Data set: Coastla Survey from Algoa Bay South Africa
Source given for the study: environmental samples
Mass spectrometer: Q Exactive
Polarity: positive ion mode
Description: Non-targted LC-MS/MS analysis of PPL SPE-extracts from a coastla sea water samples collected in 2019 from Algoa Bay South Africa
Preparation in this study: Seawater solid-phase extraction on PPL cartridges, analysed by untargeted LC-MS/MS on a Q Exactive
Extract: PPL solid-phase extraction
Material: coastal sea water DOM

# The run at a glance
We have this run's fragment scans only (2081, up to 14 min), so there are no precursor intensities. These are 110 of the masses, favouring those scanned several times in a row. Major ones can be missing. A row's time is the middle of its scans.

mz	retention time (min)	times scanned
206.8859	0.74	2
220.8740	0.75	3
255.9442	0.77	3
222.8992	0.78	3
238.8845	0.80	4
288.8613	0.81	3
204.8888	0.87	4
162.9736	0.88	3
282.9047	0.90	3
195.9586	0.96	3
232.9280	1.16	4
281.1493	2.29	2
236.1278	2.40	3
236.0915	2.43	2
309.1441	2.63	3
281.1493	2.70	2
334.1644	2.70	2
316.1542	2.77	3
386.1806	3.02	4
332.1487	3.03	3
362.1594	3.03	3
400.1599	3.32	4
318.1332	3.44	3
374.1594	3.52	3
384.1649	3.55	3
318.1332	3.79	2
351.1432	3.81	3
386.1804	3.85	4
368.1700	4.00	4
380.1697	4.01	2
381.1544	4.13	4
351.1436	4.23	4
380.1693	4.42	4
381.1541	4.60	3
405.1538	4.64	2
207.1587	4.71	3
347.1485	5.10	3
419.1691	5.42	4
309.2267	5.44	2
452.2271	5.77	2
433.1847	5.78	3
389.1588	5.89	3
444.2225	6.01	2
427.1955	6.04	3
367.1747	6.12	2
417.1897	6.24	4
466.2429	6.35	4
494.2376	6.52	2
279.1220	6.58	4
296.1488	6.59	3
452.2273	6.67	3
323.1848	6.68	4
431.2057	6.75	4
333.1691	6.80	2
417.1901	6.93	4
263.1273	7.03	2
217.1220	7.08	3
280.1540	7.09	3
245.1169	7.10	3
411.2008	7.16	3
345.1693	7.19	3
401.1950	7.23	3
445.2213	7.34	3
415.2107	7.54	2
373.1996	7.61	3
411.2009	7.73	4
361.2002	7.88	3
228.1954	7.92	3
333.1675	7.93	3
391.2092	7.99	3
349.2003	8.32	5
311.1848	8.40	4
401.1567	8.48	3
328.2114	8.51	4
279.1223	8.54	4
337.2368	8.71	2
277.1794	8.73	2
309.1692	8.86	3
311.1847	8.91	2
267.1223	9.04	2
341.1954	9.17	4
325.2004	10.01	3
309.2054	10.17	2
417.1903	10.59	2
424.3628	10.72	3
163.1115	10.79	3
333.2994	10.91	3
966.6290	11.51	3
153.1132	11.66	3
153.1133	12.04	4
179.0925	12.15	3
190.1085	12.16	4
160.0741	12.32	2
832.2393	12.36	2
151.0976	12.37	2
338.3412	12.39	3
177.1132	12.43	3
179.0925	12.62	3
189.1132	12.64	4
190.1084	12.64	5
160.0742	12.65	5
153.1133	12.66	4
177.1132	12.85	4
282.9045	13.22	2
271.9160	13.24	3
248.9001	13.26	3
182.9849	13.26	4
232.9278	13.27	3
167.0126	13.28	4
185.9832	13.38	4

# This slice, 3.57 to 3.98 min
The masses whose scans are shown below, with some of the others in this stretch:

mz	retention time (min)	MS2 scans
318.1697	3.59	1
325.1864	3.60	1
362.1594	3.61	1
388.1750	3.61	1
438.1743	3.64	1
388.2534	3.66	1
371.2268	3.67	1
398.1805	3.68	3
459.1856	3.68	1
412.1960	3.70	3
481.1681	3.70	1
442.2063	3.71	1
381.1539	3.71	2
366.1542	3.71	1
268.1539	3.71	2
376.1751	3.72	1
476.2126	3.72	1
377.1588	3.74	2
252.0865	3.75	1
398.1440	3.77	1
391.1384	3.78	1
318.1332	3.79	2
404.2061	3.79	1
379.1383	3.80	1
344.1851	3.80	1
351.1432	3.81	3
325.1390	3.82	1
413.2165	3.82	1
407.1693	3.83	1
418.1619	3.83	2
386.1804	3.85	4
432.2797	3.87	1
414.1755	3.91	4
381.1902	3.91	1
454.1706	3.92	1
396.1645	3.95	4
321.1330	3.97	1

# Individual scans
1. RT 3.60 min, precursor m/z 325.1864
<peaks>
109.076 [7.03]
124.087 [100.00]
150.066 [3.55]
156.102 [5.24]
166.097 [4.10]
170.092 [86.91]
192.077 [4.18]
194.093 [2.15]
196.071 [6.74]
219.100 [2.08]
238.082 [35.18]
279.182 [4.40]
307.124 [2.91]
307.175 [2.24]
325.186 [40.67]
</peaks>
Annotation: Likely formula C15H24N4O4 ([M+H]+, ion C15H25N4O4+). Confidence 0.98. Likely class: Carboxylic acids and derivatives.
Fragment ions: 325.186: C15H25N4O4+ precursor | 279.182: C14H23N4O2+ (loss of CH2O2) | 238.082: C10H12N3O4+ (loss of C5H13N) | 196.071: C8H10N3O3+ | 192.077: C9H10N3O2+ | 170.092: C7H12N3O2+ | 166.097: C8H12N3O+ | 156.102: C8H14NO2+ | 124.087: C6H10N3+ | 109.076: C6H9N2+

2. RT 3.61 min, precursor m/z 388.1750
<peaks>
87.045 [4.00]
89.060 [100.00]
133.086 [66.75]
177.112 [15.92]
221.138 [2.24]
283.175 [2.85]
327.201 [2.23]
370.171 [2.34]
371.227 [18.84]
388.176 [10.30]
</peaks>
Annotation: Best ion formula, uncertain: C21H26NO6+. Confidence 0.58.
Fragment ions: 388.176: C21H26NO6+ precursor | 87.045: C4H7O2+

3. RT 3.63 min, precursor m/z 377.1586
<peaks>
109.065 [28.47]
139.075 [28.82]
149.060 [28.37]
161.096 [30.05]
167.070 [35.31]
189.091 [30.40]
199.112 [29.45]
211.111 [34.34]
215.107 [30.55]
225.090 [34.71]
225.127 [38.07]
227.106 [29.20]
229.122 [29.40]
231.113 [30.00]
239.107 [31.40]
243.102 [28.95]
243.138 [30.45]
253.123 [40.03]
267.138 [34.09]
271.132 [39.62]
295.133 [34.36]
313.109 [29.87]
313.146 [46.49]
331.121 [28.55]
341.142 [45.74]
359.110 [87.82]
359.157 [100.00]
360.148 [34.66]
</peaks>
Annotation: Likely formula C20H24O7 ([M+H]+, ion C20H25O7+). Confidence 0.89.
Fragment ions: 295.133: C19H19O3+ | 267.138: C18H19O2+ | 253.123: C17H17O2+ | 243.138: C16H19O2+ | 243.102: C15H15O3+ | 239.107: C16H15O2+ | 229.122: C15H17O2+ | 227.106: C15H15O2+ | 225.127: C16H17O+ | 215.107: C14H15O2+ | 199.112: C14H15O+ | 189.091: C12H13O2+ | 167.070: C9H11O3+ | 161.096: C11H13O+ | 149.060: C9H9O2+ | 139.075: C8H11O2+ | 109.065: C7H9O+

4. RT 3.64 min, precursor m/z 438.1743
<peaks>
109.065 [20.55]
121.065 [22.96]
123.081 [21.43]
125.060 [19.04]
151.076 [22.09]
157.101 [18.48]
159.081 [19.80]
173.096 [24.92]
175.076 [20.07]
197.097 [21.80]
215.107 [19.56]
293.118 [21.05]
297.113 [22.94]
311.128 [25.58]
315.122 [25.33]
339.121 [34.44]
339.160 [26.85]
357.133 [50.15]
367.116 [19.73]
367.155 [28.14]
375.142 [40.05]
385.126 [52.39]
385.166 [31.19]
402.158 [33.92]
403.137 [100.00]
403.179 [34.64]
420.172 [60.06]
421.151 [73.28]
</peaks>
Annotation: Small ions: 157.101 C12H13+, 151.076 C9H11O2+, 125.060 C7H9O2+, 123.081 C8H11O+, 121.065 C8H9O+, 109.065 C7H9O+.

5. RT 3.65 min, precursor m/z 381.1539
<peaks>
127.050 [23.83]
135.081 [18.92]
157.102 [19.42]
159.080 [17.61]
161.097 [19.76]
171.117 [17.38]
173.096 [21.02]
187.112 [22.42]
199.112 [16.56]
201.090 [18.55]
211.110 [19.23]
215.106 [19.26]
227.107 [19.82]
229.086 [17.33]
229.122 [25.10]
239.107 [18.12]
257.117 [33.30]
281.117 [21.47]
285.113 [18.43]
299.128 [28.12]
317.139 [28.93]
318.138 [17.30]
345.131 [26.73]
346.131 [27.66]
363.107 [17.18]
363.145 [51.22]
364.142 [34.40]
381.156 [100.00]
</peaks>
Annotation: Likely formula C19H24O8 ([M+H]+, ion C19H25O8+). Confidence 0.91.
Fragment ions: 381.156: C19H25O8+ precursor | 363.145: C19H23O7+ (loss of H2O) | 317.139: C18H21O5+ (loss of CH2O2 + H2O) | 299.128: C18H19O4+ | 285.113: C17H17O4+ | 281.117: C18H17O3+ | 239.107: C16H15O2+ | 229.086: C14H13O3+ | 227.107: C15H15O2+ | 215.106: C14H15O2+ | 199.112: C14H15O+ | 187.112: C13H15O+ | 173.096: C12H13O+ | 171.117: C13H15+ | 161.097: C11H13O+ | 159.080: C11H11O+ | 157.102: C12H13+

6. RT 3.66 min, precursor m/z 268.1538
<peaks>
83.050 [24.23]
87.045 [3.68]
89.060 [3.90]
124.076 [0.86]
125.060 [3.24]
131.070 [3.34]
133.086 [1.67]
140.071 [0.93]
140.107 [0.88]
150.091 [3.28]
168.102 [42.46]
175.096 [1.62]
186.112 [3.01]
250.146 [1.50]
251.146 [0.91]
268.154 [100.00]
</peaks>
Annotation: The ion is C14H22NO4+. Confidence 1.00.
Fragment ions: 268.154: C14H22NO4+ precursor | 186.112: C9H16NO3+ (loss of C5H6O) | 168.102: C9H14NO2+ | 150.091: C9H12NO+ | 131.070: C6H11O3+ | 125.060: C7H9O2+ | 87.045: C4H7O2+ | 83.050: C5H7O+

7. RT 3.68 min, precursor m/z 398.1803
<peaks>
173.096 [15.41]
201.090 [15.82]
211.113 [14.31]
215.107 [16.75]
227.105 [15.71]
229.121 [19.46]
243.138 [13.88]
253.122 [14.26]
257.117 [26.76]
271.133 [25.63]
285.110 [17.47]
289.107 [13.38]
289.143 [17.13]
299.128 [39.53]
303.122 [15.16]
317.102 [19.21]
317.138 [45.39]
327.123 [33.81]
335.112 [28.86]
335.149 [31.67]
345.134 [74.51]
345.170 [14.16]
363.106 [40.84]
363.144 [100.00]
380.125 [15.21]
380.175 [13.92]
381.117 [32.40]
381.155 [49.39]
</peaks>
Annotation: Tentative formulas, best first: C19H28NO8+ 0.81. If right, neutral C19H24O8, [M+NH4]+. Assuming C19H28NO8+: assigned ions: 381.155 C19H25O8+, 363.144 C19H23O7+, 345.134 C19H21O6+, 335.149 C18H23O6+, 327.123 C19H19O5+, 317.138 C18H21O5+, 317.102 C17H17O6+, 303.122 C17H19O5+, 299.128 C18H19O4+, 289.107 C16H17O5+, 271.133 C17H19O3+, 257.117 C16H17O3+, 243.138 C16H19O2+, 215.107 C14H15O2+, 201.090 C13H13O2+, 173.096 C12H13O+. Neutral losses: NH3 to 381.155, H2O + NH3 to 363.144.

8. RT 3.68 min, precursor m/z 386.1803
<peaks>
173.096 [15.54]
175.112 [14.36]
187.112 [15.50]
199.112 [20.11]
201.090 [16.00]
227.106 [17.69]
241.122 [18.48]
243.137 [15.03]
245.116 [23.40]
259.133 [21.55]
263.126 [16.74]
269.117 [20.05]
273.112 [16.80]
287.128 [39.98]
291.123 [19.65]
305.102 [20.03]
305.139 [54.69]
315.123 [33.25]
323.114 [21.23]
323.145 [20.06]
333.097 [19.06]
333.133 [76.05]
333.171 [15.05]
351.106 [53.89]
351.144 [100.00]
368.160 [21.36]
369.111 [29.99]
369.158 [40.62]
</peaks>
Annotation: Likely formula C18H24O8 ([M+NH4]+, ion C18H28NO8+). Confidence 0.96.
Fragment ions: 351.144: C18H23O7+ (loss of H2O + NH3) | 333.133: C18H21O6+ (loss of 2 H2O + NH3) | 315.123: C18H19O5+ | 305.139: C17H21O5+ | 305.102: C16H17O6+ | 291.123: C16H19O5+ | 287.128: C17H19O4+ | 273.112: C16H17O4+ | 259.133: C16H19O3+ | 241.122: C16H17O2+ | 199.112: C14H15O+ | 187.112: C13H15O+ | 175.112: C12H15O+ | 173.096: C12H13O+

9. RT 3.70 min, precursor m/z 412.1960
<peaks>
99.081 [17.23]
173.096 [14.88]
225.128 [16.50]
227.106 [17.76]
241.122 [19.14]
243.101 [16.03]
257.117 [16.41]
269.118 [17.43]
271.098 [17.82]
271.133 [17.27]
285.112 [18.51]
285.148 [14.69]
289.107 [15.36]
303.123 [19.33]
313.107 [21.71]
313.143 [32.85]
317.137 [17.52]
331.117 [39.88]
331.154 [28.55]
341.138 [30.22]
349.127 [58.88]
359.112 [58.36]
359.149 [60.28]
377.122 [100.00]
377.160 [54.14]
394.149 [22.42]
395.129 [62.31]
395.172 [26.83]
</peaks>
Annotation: Likely formula C20H26O8 ([M+NH4]+, ion C20H30NO8+). Confidence 0.94.
Fragment ions: 395.172: C20H27O8+ (loss of NH3) | 377.160: C20H25O7+ (loss of H2O + NH3) | 359.149: C20H23O6+ (loss of 2 H2O + NH3) | 331.154: C19H23O5+ | 331.117: C18H19O6+ | 313.143: C19H21O4+ | 313.107: C18H17O5+ | 303.123: C17H19O5+ | 285.112: C17H17O4+ | 271.133: C17H19O3+ | 269.118: C17H17O3+ | 225.128: C16H17O+ | 173.096: C12H13O+ | 99.081: C6H11O+

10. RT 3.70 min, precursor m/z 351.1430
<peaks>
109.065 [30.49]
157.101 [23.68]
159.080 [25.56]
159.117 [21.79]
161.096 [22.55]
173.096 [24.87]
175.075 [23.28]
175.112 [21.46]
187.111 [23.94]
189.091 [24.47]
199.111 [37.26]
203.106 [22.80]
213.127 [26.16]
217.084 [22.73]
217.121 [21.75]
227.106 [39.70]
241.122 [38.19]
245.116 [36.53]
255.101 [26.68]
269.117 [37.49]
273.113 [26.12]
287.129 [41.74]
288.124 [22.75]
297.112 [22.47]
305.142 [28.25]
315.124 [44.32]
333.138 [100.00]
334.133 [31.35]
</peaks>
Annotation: Appears at about the same time as scan 8, and the two masses fit one molecule, C18H24O8, as [M+NH4]+ there and [M+H-H2O]+ here. From this scan alone: Neutral losses: 3 H2O to 297.112, CH2O2 + H2O to 287.129, C6H10O5 to 189.091, C6H8O6 to 175.112. Small ions: 173.096 C12H13O+, 161.096 C11H13O+, 159.117 C12H15+, 159.080 C11H11O+, 157.101 C12H13+, 109.065 C7H9O+.

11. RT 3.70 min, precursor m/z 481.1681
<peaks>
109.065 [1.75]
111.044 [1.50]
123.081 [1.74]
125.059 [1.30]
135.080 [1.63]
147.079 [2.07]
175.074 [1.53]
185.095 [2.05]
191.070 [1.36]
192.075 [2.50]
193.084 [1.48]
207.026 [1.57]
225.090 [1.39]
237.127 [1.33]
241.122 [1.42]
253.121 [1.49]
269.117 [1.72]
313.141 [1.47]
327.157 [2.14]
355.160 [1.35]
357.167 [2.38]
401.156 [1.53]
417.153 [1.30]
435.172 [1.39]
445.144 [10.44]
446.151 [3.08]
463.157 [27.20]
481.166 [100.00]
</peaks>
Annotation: Level 4: C21H24F2N8O | [M+K]+.
Fragment ions: 481.166: C21H24F2KN8O+ precursor | 463.157: C21H22F2KN8+ (loss of H2O) | 446.151: C21H22FKN7O+ (loss of H2FN) | 445.144: C21H21FKN7O+• | 269.117: C13H18KN4+ | 253.121: C10H14FN6O+ | 241.122: C9H14FN6O+ | 225.090: C8H10FN6O+ | 193.084: C7H9N6O+ | 191.070: C7H12KN4+ | 123.081: C8H11O+ | 109.065: C7H9O+

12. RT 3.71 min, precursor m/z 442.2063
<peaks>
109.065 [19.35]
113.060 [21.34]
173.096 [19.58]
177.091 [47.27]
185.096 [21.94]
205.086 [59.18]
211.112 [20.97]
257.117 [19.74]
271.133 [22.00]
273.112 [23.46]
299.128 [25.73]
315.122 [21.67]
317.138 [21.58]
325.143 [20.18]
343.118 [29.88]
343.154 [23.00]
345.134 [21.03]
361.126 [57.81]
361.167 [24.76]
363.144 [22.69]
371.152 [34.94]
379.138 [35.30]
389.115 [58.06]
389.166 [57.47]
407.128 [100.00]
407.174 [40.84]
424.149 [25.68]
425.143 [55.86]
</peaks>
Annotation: Likely formula C21H28O9 ([M+NH4]+, ion C21H32NO9+).

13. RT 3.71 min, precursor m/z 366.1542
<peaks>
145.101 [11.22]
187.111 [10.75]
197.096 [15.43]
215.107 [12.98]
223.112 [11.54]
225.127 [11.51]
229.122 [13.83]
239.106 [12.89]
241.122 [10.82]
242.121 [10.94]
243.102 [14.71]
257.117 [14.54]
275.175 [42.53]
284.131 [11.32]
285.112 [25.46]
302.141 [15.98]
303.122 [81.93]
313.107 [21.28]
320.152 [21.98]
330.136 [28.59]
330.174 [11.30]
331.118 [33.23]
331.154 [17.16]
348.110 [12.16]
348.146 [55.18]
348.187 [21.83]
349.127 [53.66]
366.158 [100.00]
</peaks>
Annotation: Best ion formula, uncertain: C18H24NO7+.

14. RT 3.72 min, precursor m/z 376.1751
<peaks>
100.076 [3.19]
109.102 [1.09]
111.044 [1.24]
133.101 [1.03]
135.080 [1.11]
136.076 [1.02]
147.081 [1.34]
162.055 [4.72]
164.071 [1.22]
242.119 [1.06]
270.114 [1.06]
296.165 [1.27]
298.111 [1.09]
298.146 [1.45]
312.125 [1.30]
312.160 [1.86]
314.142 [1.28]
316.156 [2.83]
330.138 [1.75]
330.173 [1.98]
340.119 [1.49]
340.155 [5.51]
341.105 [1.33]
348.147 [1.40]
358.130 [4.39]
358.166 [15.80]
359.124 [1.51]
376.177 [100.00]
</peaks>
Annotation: Best ion formula, uncertain: C20H26NO6+. Confidence 0.61.
Fragment ions: 376.177: C20H26NO6+ precursor | 358.166: C20H24NO5+ (loss of H2O) | 340.155: C20H22NO4+ (loss of 2 H2O) | 316.156: C18H22NO4+ (loss of C2H4O2) | 312.160: C19H22NO3+ (loss of CH2O2 + H2O) | 296.165: C19H22NO2+ (loss of CH4O4) | 164.071: C9H10NO2+ | 162.055: C9H8NO2+ | 147.081: C10H11O+ | 136.076: C8H10NO+ | 133.101: C10H13+ | 111.044: C6H7O2+ | 109.102: C8H13+ | 100.076: C5H10NO+

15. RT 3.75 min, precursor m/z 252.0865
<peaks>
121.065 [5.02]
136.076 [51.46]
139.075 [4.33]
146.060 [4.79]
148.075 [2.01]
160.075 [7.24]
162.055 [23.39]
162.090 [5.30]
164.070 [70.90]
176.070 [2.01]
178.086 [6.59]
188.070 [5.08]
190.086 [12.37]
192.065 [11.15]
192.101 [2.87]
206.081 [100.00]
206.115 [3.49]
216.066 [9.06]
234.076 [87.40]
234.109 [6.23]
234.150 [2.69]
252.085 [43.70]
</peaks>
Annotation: Likely formula C12H13NO5 ([M+H]+, ion C12H14NO5+). Confidence 0.91.
Fragment ions: 252.085: C12H14NO5+ precursor | 234.076: C12H12NO4+ (loss of H2O) | 216.066: C12H10NO3+ (loss of 2 H2O) | 206.081: C11H12NO3+ (loss of CH2O2) | 192.065: C10H10NO3+ (loss of C2H4O2) | 190.086: C11H12NO2+ (loss of CH2O3) | 188.070: C11H10NO2+ (loss of CH2O2 + H2O) | 178.086: C10H12NO2+ (loss of C2H2O3) | 164.070: C9H10NO2+ (loss of C3H4O3) | 162.055: C9H8NO2+ (loss of C3H6O3) | 160.075: C10H10NO+ (loss of C2H4O4) | 146.060: C9H8NO+ | 139.075: C8H11O2+ | 136.076: C8H10NO+ | 121.065: C8H9O+

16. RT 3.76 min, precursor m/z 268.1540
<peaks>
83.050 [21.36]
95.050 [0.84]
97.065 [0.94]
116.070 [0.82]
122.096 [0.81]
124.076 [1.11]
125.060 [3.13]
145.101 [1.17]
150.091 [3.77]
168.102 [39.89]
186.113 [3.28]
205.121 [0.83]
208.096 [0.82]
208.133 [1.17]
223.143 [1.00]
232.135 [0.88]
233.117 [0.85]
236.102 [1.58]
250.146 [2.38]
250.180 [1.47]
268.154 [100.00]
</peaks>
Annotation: The ion is C14H22NO4+. Confidence 1.00.
Fragment ions: 268.154: C14H22NO4+ precursor | 186.113: C9H16NO3+ (loss of C5H6O) | 168.102: C9H14NO2+ | 150.091: C9H12NO+ | 125.060: C7H9O2+ | 83.050: C5H7O+

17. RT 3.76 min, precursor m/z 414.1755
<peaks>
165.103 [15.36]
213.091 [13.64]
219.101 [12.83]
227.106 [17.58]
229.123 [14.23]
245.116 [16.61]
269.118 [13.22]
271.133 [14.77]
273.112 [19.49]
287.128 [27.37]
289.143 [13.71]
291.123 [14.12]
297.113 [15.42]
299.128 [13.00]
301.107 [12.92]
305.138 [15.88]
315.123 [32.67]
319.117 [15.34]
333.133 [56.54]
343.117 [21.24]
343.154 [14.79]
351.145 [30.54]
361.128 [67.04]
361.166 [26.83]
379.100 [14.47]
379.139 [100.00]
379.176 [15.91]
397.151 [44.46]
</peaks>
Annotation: Likely formula C19H24O9 ([M+NH4]+, ion C19H28NO9+). Confidence 0.95.
Fragment ions: 397.151: C19H25O9+ (loss of NH3) | 379.139: C19H23O8+ (loss of H2O + NH3) | 361.128: C19H21O7+ (loss of 2 H2O + NH3) | 351.145: C18H23O7+ (loss of CH5NO2) | 343.117: C19H19O6+ | 333.133: C18H21O6+ | 315.123: C18H19O5+ | 301.107: C17H17O5+ | 299.128: C18H19O4+ | 297.113: C18H17O4+ | 291.123: C16H19O5+ | 287.128: C17H19O4+ | 273.112: C16H17O4+ | 271.133: C17H19O3+ | 269.118: C17H17O3+ | 229.123: C15H17O2+ | 213.091: C14H13O2+

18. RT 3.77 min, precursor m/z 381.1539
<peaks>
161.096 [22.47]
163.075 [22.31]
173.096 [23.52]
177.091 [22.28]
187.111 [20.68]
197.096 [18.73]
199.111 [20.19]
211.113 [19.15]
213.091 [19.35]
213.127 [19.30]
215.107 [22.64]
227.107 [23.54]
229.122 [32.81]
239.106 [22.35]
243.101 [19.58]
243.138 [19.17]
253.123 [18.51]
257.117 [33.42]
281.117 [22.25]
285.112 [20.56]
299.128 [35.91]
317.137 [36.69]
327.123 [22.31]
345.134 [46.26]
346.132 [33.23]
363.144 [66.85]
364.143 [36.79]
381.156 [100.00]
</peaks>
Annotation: Likely formula C19H24O8 ([M+H]+, ion C19H25O8+). Confidence 0.94.
Fragment ions: 381.156: C19H25O8+ precursor | 363.144: C19H23O7+ (loss of H2O) | 345.134: C19H21O6+ (loss of 2 H2O) | 327.123: C19H19O5+ (loss of 3 H2O) | 299.128: C18H19O4+ | 285.112: C17H17O4+ | 281.117: C18H17O3+ | 257.117: C16H17O3+ | 253.123: C17H17O2+ | 243.138: C16H19O2+ | 239.106: C16H15O2+ | 229.122: C15H17O2+ | 227.107: C15H15O2+ | 215.107: C14H15O2+ | 213.127: C15H17O+ | 213.091: C14H13O2+ | 211.113: C15H15O+ | 197.096: C14H13O+ | 187.111: C13H15O+ | 177.091: C11H13O2+ | 173.096: C12H13O+ | 163.075: C10H11O2+ | 161.096: C11H13O+

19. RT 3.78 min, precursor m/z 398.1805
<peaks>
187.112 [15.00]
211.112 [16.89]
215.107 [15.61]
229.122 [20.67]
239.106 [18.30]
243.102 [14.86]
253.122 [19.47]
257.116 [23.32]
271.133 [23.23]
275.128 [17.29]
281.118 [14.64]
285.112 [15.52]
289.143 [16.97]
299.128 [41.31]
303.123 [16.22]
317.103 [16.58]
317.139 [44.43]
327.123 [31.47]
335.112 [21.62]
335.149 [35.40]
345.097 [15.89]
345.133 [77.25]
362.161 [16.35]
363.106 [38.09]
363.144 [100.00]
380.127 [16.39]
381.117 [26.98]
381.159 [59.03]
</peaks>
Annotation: Likely formula C19H24O8 ([M+NH4]+, ion C19H28NO8+). Confidence 0.96.
Fragment ions: 363.144: C19H23O7+ (loss of H2O + NH3) | 362.161: C19H24NO6+ (loss of 2 H2O) | 345.133: C19H21O6+ (loss of 2 H2O + NH3) | 335.149: C18H23O6+ (loss of CH5NO2) | 335.112: C17H19O7+ | 327.123: C19H19O5+ | 317.139: C18H21O5+ | 317.103: C17H17O6+ | 303.123: C17H19O5+ | 299.128: C18H19O4+ | 289.143: C17H21O4+ | 285.112: C17H17O4+ | 281.118: C18H17O3+ | 275.128: C16H19O4+ | 271.133: C17H19O3+ | 253.122: C17H17O2+ | 239.106: C16H15O2+ | 229.122: C15H17O2+ | 215.107: C14H15O2+ | 211.112: C15H15O+ | 187.112: C13H15O+

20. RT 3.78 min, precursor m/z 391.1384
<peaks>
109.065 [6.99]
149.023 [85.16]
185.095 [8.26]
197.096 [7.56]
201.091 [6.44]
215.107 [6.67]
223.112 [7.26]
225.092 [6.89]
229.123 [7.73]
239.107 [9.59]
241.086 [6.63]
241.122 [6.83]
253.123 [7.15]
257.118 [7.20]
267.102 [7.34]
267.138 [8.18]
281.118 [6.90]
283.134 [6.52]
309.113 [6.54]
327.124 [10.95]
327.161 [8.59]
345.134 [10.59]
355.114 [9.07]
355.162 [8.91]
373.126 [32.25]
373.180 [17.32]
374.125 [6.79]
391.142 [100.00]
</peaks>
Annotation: The ion is C20H23O8+. Confidence 1.00.
Fragment ions: 391.142: C20H23O8+ precursor | 345.134: C19H21O6+ (loss of CH2O2) | 327.124: C19H19O5+ (loss of CH2O2 + H2O) | 309.113: C19H17O4+ | 283.134: C18H19O3+ | 281.118: C18H17O3+ | 267.138: C18H19O2+ | 267.102: C17H15O3+ | 257.118: C16H17O3+ | 253.123: C17H17O2+ | 241.122: C16H17O2+ | 241.086: C15H13O3+ | 239.107: C16H15O2+ | 229.123: C15H17O2+ | 225.092: C15H13O2+ | 223.112: C16H15O+ | 215.107: C14H15O2+ | 201.091: C13H13O2+ | 197.096: C14H13O+ | 149.023: C8H5O3+ | 109.065: C7H9O+

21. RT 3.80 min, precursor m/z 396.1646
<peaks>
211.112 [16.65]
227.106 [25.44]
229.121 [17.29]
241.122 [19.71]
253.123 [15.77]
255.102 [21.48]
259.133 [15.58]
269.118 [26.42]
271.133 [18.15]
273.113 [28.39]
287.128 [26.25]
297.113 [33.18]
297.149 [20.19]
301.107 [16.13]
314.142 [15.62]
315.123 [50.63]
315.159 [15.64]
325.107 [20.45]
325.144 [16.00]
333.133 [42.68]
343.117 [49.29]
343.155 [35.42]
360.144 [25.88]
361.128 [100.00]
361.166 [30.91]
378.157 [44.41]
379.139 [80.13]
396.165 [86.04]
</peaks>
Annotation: The ion is C19H26NO8+. Confidence 0.99.
Fragment ions: 396.165: C19H26NO8+ precursor | 379.139: C19H23O8+ (loss of NH3) | 361.128: C19H21O7+ (loss of H2O + NH3) | 360.144: C19H22NO6+ (loss of 2 H2O) | 343.117: C19H19O6+ (loss of 2 H2O + NH3) | 333.133: C18H21O6+ (loss of CH5NO2) | 325.107: C19H17O5+ | 315.123: C18H19O5+ | 301.107: C17H17O5+ | 297.113: C18H17O4+ | 287.128: C17H19O4+ | 273.113: C16H17O4+ | 271.133: C17H19O3+ | 269.118: C17H17O3+ | 259.133: C16H19O3+ | 255.102: C16H15O3+ | 253.123: C17H17O2+ | 241.122: C16H17O2+ | 227.106: C15H15O2+ | 211.112: C15H15O+

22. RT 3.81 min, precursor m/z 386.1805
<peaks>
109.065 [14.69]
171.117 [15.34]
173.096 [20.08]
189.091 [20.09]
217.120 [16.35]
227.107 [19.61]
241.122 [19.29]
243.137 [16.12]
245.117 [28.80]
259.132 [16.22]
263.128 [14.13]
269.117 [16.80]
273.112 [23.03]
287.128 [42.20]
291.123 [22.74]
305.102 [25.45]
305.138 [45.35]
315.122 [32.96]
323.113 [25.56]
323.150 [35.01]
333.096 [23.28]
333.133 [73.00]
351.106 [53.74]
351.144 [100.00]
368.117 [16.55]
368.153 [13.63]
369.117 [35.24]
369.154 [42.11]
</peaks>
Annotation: Likely formula C18H24O8 ([M+NH4]+, ion C18H28NO8+). Confidence 0.95.
Fragment ions: 369.154: C18H25O8+ (loss of NH3) | 351.144: C18H23O7+ (loss of H2O + NH3) | 333.133: C18H21O6+ (loss of 2 H2O + NH3) | 323.150: C17H23O6+ (loss of CH5NO2) | 323.113: C16H19O7+ | 315.122: C18H19O5+ | 305.102: C16H17O6+ | 291.123: C16H19O5+ | 287.128: C17H19O4+ | 273.112: C16H17O4+ | 269.117: C17H17O3+ | 263.128: C15H19O4+ | 259.132: C16H19O3+ | 241.122: C16H17O2+ | 227.107: C15H15O2+ | 189.091: C12H13O2+ | 173.096: C12H13O+ | 171.117: C13H15+ | 109.065: C7H9O+

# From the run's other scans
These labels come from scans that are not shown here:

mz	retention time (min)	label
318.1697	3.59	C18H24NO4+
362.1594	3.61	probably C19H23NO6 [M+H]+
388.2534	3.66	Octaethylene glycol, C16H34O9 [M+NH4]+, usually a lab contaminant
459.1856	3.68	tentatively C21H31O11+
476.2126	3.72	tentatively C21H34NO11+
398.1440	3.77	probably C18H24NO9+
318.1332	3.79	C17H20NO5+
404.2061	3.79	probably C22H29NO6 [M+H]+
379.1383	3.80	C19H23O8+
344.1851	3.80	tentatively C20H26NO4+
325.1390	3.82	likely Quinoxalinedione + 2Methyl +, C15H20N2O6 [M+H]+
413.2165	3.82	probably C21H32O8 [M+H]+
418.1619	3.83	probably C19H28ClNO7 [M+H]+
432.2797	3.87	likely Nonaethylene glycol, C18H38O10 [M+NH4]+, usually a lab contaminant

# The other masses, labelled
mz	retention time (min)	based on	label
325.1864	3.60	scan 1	probably C15H24N4O4 [M+H]+
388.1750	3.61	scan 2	tentatively C21H26NO6+
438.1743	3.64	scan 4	unknown
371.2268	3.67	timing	probably [M+H]+ of the molecule that gives 388.2534 (Octaethylene glycol), usually a lab contaminant
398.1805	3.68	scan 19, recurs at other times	probably C19H24O8 [M+NH4]+ (perhaps background, or a peak's tail)
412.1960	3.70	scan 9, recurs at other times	probably C20H26O8 [M+NH4]+ (perhaps background, or a peak's tail)
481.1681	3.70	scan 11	probably C21H24F2N8O [M+K]+
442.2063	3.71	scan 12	probably C21H28O9 [M+NH4]+
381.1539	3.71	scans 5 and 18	probably C19H24O8 [M+H]+
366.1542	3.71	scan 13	tentatively C18H24NO7+
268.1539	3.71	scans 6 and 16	C14H22NO4+
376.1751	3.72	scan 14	tentatively C20H26NO6+
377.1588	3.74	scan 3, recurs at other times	probably C20H24O7 [M+H]+ (perhaps background, or a peak's tail)
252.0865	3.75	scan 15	probably C12H13NO5 [M+H]+
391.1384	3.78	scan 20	C20H23O8+
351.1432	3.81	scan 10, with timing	probably [M+H-H2O]+ of the molecule that gives 386.1804 (C18H24O8)
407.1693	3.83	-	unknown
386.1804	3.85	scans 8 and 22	probably C18H24O8 [M+NH4]+
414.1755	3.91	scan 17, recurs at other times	probably C19H24O9 [M+NH4]+ (perhaps background, or a peak's tail)
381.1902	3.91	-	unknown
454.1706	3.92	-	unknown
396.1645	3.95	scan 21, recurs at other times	C19H26NO8+ (perhaps background, or a peak's tail)
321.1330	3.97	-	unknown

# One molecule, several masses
- At 3.66 min, 2 masses probably come from one molecule, Octaethylene glycol (C16H34O9), usually a lab contaminant: 388.2534 [M+NH4]+ and 371.2268 [M+H]+.
- At 3.85 min, 2 masses probably come from one molecule, C18H24O8: 386.1804 [M+NH4]+ and 351.1432 [M+H-H2O]+.